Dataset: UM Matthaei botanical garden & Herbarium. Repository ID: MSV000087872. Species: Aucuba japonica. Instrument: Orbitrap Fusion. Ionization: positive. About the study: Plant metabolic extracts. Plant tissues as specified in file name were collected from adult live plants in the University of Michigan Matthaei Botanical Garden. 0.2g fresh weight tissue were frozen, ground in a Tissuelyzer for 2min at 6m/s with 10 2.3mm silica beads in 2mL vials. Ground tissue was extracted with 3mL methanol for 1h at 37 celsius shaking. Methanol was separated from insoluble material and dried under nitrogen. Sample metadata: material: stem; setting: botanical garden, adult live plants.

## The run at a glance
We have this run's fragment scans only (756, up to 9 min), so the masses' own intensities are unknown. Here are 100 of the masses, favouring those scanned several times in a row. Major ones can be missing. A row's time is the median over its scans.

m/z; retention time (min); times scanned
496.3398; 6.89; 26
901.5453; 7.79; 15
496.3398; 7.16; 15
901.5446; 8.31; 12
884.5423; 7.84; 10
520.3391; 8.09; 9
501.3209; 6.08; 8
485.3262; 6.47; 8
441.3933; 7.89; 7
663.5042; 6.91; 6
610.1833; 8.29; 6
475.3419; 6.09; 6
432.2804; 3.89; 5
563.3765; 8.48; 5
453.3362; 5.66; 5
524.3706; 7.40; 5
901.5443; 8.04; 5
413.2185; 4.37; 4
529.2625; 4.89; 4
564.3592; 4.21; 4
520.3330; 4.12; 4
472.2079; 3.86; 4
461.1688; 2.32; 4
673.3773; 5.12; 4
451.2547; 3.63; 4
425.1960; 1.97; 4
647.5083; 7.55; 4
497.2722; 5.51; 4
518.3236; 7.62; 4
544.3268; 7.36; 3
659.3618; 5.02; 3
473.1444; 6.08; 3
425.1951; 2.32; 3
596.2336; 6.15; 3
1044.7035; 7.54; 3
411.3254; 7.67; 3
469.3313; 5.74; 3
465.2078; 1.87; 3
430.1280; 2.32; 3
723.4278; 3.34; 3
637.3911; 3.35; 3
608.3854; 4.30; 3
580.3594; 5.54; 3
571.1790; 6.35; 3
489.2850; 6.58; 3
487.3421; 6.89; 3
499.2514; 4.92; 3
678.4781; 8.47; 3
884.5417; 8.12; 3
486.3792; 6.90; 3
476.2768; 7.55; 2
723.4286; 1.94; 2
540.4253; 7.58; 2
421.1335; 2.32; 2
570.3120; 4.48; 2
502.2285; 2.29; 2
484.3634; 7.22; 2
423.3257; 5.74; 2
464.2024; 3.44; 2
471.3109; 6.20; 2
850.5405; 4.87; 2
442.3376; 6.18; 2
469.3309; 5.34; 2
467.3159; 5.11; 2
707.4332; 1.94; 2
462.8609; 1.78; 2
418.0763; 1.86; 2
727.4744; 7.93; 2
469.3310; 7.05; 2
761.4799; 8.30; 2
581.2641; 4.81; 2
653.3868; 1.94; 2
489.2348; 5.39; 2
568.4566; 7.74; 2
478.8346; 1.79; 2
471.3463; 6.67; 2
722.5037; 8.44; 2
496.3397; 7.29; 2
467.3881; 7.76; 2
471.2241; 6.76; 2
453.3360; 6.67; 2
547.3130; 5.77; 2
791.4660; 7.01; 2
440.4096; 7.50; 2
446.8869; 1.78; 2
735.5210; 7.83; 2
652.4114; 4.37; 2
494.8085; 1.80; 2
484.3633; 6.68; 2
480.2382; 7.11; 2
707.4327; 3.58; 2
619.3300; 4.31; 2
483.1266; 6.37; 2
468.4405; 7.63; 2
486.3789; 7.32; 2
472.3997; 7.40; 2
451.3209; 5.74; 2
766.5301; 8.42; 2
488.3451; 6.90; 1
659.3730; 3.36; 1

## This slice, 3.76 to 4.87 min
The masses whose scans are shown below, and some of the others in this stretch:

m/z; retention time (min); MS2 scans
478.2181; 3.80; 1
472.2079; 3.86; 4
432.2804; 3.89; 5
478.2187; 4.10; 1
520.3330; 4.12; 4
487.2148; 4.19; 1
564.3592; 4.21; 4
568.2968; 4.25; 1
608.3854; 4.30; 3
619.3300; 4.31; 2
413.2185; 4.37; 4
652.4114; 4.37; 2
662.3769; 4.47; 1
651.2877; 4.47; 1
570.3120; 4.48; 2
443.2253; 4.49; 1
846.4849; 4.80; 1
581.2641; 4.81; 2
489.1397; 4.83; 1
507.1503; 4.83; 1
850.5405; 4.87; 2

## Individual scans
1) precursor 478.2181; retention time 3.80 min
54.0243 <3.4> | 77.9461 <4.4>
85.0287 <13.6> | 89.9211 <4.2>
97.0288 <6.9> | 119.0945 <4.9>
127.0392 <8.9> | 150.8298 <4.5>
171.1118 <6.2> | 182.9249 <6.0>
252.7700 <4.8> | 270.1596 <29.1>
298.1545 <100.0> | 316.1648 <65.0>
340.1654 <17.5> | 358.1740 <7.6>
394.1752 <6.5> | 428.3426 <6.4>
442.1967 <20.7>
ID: Ion formula probably C21H34NO11+. What was isolated is the M+2 isotope of that ion.

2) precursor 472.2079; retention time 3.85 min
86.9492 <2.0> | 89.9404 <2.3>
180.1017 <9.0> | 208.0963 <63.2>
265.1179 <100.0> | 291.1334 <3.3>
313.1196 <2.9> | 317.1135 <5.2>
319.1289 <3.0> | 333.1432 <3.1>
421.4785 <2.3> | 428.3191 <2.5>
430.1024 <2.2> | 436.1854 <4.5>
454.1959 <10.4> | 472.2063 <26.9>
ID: Ion formula probably C24H30N3O7+. This scan alone may not settle the call. Estimated probability 0.78.
Fragment ions:
- 180.1017: C10H14NO2+
- 265.1179: C13H17N2O4+
- 317.1135: C16H17N2O5+
- 472.2063: C24H30N3O7+ (precursor)

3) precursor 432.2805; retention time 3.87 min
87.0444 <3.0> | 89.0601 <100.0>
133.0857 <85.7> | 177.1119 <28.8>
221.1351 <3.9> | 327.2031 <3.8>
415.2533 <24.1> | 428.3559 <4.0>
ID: [M+NH4]+ of C18H38O10, probably Nonaethylene glycol, OCCOCCOCCOCCOCCOCCOCCOCCOCCO. Estimated probability 0.88.
Fragment ions:
- 89.0601: C4H9O2+
- 133.0857: C6H13O3+
- 177.1119: C8H17O4+
- 415.2533: C18H39O10+
Ranked candidates for C18H38O10 [M+NH4]+:
- 0.88 Nonaethylene glycol, OCCOCCOCCOCCOCCOCCOCCOCCOCCO
- 0.12 not listed

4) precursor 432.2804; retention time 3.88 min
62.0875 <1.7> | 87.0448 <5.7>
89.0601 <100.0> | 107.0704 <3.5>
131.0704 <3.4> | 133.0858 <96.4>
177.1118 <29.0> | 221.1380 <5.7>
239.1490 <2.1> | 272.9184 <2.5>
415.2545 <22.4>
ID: [M+NH4]+ of C18H38O10, probably Nonaethylene glycol, OCCOCCOCCOCCOCCOCCOCCOCCOCCO. Estimated probability 0.88. Class: Organooxygen compounds.
Fragment ions:
- 87.0448: C4H7O2+
- 89.0601: C4H9O2+
- 133.0858: C6H13O3+
- 177.1118: C8H17O4+
- 221.1380: C10H21O5+
- 415.2545: C18H39O10+
Ranked candidates for C18H38O10 [M+NH4]+:
- 0.88 Nonaethylene glycol, OCCOCCOCCOCCOCCOCCOCCOCCOCCO
- 0.12 not listed

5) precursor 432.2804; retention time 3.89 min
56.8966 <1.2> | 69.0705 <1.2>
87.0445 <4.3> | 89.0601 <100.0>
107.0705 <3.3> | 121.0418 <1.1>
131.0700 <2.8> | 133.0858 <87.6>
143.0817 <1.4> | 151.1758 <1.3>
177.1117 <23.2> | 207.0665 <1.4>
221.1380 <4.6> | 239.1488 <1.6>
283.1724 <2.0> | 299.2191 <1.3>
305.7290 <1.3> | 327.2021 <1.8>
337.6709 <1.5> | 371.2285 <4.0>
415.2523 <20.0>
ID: [M+NH4]+ of C18H38O10, probably Nonaethylene glycol, OCCOCCOCCOCCOCCOCCOCCOCCOCCO. Estimated probability 0.88. Class: Organooxygen compounds.
Fragment ions:
- 87.0445: C4H7O2+
- 89.0601: C4H9O2+
- 133.0858: C6H13O3+
- 177.1117: C8H17O4+
- 221.1380: C10H21O5+
Ranked candidates for C18H38O10 [M+NH4]+:
- 0.88 Nonaethylene glycol, OCCOCCOCCOCCOCCOCCOCCOCCOCCO
- 0.12 not listed

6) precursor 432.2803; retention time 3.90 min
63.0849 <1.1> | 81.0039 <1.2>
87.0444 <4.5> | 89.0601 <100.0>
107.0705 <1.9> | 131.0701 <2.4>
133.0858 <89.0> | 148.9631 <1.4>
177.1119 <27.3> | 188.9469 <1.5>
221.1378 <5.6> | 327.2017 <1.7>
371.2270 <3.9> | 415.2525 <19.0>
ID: [M+NH4]+ of C18H38O10, probably Nonaethylene glycol, OCCOCCOCCOCCOCCOCCOCCOCCOCCO. Estimated probability 0.88.
Fragment ions:
- 87.0444: C4H7O2+
- 89.0601: C4H9O2+
- 133.0858: C6H13O3+
- 177.1119: C8H17O4+
Ranked candidates for C18H38O10 [M+NH4]+:
- 0.88 Nonaethylene glycol, OCCOCCOCCOCCOCCOCCOCCOCCOCCO
- 0.12 not listed

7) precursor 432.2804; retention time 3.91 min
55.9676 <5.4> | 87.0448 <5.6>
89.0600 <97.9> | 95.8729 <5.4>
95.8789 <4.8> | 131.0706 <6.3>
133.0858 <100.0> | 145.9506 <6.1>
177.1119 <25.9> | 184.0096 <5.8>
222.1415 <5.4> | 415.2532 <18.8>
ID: [M+NH4]+ of C18H38O10, probably Nonaethylene glycol, OCCOCCOCCOCCOCCOCCOCCOCCOCCO. Estimated probability 0.87. Class: Organooxygen compounds.
Fragment ions:
- 87.0448: C4H7O2+
- 89.0600: C4H9O2+
- 131.0706: C6H11O3+
- 133.0858: C6H13O3+
- 177.1119: C8H17O4+
- 184.0096: C3H6NO8+
- 415.2532: C18H39O10+
Ranked candidates for C18H38O10 [M+NH4]+:
- 0.87 Nonaethylene glycol, OCCOCCOCCOCCOCCOCCOCCOCCOCCO
- 0.13 not listed

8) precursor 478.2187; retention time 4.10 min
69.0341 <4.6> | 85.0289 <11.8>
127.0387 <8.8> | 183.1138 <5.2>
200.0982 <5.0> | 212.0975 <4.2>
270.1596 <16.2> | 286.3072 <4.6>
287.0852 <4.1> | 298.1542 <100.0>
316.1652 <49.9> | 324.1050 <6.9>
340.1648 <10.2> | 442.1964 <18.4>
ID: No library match. Formula: undetermined. Losses from the precursor: C6H10O5 to 316.1652. Small ions: 85.0289 C4H5O2+.

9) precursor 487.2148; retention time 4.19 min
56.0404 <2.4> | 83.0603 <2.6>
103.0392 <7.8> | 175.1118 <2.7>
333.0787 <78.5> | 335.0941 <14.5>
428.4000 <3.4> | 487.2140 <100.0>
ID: Ion formula probably C21H36NaO11+. Estimated probability 0.51.
Fragment ions:
- 103.0392: C4H7O3+
- 333.0787: C11H18NaO10+
- 335.0941: C11H20NaO10+
- 487.2140: C21H36NaO11+ (precursor)
Ranked candidates for C21H36O11 [M+Na]+:
- 0.20 C=CC(C)(CCC=C(C)CO)OC1OC(COC2OCC(O)C(O)C2O)C(O)C(O)C1O
- 0.80 not listed

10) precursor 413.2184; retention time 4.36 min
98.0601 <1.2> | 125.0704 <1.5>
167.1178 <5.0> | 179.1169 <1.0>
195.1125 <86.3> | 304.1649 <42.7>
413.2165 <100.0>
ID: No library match. Ranked ion formulas (unconfirmed): C22H29N4O4+, score 0.50. Top candidate: [M+H]+ of C22H28N4O4. Under C22H29N4O4+: assigned product ions: 304.1649 C16H22N3O3+, 195.1125 C10H15N2O2+, 167.1178 C9H15N2O+.

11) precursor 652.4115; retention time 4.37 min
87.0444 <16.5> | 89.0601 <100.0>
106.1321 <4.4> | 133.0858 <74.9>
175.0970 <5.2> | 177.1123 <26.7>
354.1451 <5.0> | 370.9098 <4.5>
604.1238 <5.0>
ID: [M+NH4]+ of C28H58O15, probably HO-PEG14-OH, OCCOCCOCCOCCOCCOCCOCCOCCOCCOCCOCCOCCOCCOCCO. Estimated probability 0.85. Class: Organooxygen compounds.
Fragment ions:
- 87.0444: C4H7O2+
- 89.0601: C4H9O2+
- 133.0858: C6H13O3+
- 175.0970: C8H15O4+
- 177.1123: C8H17O4+
Ranked candidates for C28H58O15 [M+NH4]+:
- 0.85 HO-PEG14-OH, OCCOCCOCCOCCOCCOCCOCCOCCOCCOCCOCCOCCOCCOCCO
- 0.15 not listed

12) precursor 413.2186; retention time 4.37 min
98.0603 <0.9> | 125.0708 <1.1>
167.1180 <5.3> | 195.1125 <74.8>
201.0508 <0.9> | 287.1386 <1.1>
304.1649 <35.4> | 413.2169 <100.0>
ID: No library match. Ranked ion formulas (unconfirmed): C22H29N4O4+, score 0.58. Top candidate: [M+H]+ of C22H28N4O4. Under C22H29N4O4+: fragment formulas: 304.1649 C16H22N3O3+, 195.1125 C10H15N2O2+, 167.1180 C9H15N2O+.

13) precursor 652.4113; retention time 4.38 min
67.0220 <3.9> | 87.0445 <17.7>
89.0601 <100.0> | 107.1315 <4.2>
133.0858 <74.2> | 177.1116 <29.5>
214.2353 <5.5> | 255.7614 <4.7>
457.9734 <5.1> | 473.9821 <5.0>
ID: [M+NH4]+ of C28H58O15, probably HO-PEG14-OH, OCCOCCOCCOCCOCCOCCOCCOCCOCCOCCOCCOCCOCCOCCO. Estimated probability 0.85. Class: Organooxygen compounds.
Fragment ions:
- 87.0445: C4H7O2+
- 89.0601: C4H9O2+
- 133.0858: C6H13O3+
- 177.1116: C8H17O4+
Ranked candidates for C28H58O15 [M+NH4]+:
- 0.85 HO-PEG14-OH, OCCOCCOCCOCCOCCOCCOCCOCCOCCOCCOCCOCCOCCOCCO
- 0.15 not listed

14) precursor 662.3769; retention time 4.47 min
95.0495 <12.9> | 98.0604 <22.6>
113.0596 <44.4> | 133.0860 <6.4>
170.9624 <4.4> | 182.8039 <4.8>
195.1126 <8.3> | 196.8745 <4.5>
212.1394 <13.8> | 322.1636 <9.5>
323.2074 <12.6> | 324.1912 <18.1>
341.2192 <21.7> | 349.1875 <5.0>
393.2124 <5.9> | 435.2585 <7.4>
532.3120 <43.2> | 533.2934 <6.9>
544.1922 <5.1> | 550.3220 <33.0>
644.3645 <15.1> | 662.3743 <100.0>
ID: Ion formula probably C32H56NO13+. This scan alone may not settle the call. Estimated probability 0.78.
Fragment ions:
- 95.0495: C6H7O+
- 113.0596: C6H9O2+
- 133.0860: C6H13O3+
- 323.2074: C15H31O7+
- 341.2192: C15H33O8+
- 349.1875: C16H29O8+
- 393.2124: C18H33O9+
- 435.2585: C21H39O9+
- 532.3120: C26H46NO10+
- 550.3220: C26H48NO11+
- 644.3645: C32H54NO12+
- 662.3743: C32H56NO13+ (precursor)

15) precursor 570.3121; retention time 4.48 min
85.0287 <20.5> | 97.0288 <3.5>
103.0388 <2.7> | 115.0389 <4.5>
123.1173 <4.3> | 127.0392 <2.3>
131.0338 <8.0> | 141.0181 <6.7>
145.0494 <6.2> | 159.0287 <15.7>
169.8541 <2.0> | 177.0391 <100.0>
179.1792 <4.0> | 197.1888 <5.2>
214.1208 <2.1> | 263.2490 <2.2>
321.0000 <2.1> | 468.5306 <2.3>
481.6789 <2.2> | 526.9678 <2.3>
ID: C25H48NO13+; most likely C25H44O13 as [M+NH4]+. No structure assigned. Estimated probability 0.95.
Fragment ions:
- 85.0287: C4H5O2+
- 115.0389: C5H7O3+
- 123.1173: C9H15+
- 131.0338: C5H7O4+
- 141.0181: C6H5O4+
- 145.0494: C6H9O4+
- 159.0287: C6H7O5+
- 177.0391: C6H9O6+

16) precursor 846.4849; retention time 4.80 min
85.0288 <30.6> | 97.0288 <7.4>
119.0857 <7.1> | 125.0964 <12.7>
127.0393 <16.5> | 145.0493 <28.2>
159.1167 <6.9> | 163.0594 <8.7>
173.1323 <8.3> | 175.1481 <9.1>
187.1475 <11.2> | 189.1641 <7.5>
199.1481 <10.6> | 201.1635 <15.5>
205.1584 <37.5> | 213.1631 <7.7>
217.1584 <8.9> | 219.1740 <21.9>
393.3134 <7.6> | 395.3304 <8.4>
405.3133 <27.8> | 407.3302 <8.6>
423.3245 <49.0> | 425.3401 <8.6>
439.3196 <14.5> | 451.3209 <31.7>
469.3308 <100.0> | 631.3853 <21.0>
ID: [M+NH4]+ of C42H68O16; a weak lead is CC1(C)CCC2(C(=O)OC3OC(CO)C(O)C(O)C3OC3OC(CO)C(O)C(O)C3O)CCC3(C)C(=CCC4C5(C)CC(O)C(O)C(C)(CO)C5CCC43C)C2C1O or something close to it. Estimated probability 0.52.
Fragment ions:
- 85.0288: C4H5O2+
- 97.0288: C5H5O2+
- 119.0857: C9H11+
- 125.0964: C8H13O+
- 127.0393: C6H7O3+
- 145.0493: C6H9O4+
- 159.1167: C12H15+
- 173.1323: C13H17+
- 175.1481: C13H19+
- 189.1641: C14H21+
- 199.1481: C15H19+
- 201.1635: C15H21+
- 205.1584: C14H21O+
- 217.1584: C15H21O+
- 219.1740: C15H23O+
- 395.3304: C28H43O+
- 407.3302: C29H43O+
- 439.3196: C29H43O3+
- 451.3209: C30H43O3+
- 469.3308: C30H45O4+

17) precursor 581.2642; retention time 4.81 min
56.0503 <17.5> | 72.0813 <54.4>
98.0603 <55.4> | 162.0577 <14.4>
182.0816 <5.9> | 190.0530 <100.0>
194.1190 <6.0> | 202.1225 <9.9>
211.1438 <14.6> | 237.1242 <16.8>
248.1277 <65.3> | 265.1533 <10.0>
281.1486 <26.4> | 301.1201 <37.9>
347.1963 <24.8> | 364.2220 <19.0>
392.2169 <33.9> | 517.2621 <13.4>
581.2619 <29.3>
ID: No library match. Formula: undetermined. Small ions: 98.0603 C5H8NO+, 72.0813 C4H10N+, 56.0503 C3H6N+.

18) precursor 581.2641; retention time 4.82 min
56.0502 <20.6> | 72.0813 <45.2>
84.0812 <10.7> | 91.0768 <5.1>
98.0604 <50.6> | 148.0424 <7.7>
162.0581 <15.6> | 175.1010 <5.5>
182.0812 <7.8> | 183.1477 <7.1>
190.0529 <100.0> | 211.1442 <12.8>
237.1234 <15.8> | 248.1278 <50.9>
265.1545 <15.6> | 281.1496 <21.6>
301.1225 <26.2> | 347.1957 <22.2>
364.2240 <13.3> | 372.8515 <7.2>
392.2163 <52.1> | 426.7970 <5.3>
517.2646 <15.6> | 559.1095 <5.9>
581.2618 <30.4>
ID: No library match. Ranked ion formulas (unconfirmed): C35H37N2O6+, score 0.14. Small ions: 98.0604 C5H8NO+, 84.0812 C5H10N+, 72.0813 C4H10N+, 56.0502 C3H6N+.

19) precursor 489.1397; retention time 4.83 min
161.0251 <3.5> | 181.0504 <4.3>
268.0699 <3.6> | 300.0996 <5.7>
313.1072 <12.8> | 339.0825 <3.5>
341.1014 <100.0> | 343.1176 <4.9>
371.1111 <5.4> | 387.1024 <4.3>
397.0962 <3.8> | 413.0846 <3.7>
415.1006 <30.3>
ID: Ion formula probably C24H25O11+. Estimated probability 0.76.
Fragment ions:
- 181.0504: C9H9O4+
- 313.1072: C18H17O5+
- 341.1014: C19H17O6+
- 343.1176: C19H19O6+

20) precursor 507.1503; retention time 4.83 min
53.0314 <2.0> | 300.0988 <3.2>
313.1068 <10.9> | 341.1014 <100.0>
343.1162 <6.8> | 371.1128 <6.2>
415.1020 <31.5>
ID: Ion formula probably C24H27O12+. Estimated probability 0.74.
Fragment ions:
- 313.1068: C18H17O5+
- 341.1014: C19H17O6+
- 371.1128: C20H19O7+
- 415.1020: C21H19O9+

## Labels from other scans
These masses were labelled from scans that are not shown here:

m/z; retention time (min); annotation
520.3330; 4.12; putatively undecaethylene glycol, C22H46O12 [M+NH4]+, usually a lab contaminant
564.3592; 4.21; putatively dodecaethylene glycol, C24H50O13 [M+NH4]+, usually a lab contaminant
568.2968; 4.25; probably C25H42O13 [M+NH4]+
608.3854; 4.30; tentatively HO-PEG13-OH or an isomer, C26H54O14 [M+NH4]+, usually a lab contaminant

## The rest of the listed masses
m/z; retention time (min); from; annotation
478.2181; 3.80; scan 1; perhaps an isotope peak of C21H34NO11+
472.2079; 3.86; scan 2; tentatively C24H30N3O7+
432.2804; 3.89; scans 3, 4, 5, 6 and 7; likely Nonaethylene glycol, C18H38O10 [M+NH4]+, usually a lab contaminant
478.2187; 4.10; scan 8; unlabelled
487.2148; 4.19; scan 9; tentatively C21H36NaO11+
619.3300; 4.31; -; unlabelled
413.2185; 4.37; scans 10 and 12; unlabelled
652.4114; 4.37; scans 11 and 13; likely HO-PEG14-OH, C28H58O15 [M+NH4]+, usually a lab contaminant
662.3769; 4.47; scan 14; tentatively C32H56NO13+
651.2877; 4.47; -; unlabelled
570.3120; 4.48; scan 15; probably C25H44O13 [M+NH4]+
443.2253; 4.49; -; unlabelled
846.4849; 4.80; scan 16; tentatively CC1(C)CCC2(C(=O)OC3OC(CO)C(O)C(O)C3OC3OC(CO)C(O)C(O)C3O)CCC3(C)C(=CCC4C5(C)CC(O)C(O)C(C)(CO)C5CCC43C)C2C1O or an isomer, C42H68O16 [M+NH4]+
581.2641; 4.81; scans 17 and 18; unlabelled
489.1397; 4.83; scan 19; tentatively C24H25O11+
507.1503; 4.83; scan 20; tentatively C24H27O12+
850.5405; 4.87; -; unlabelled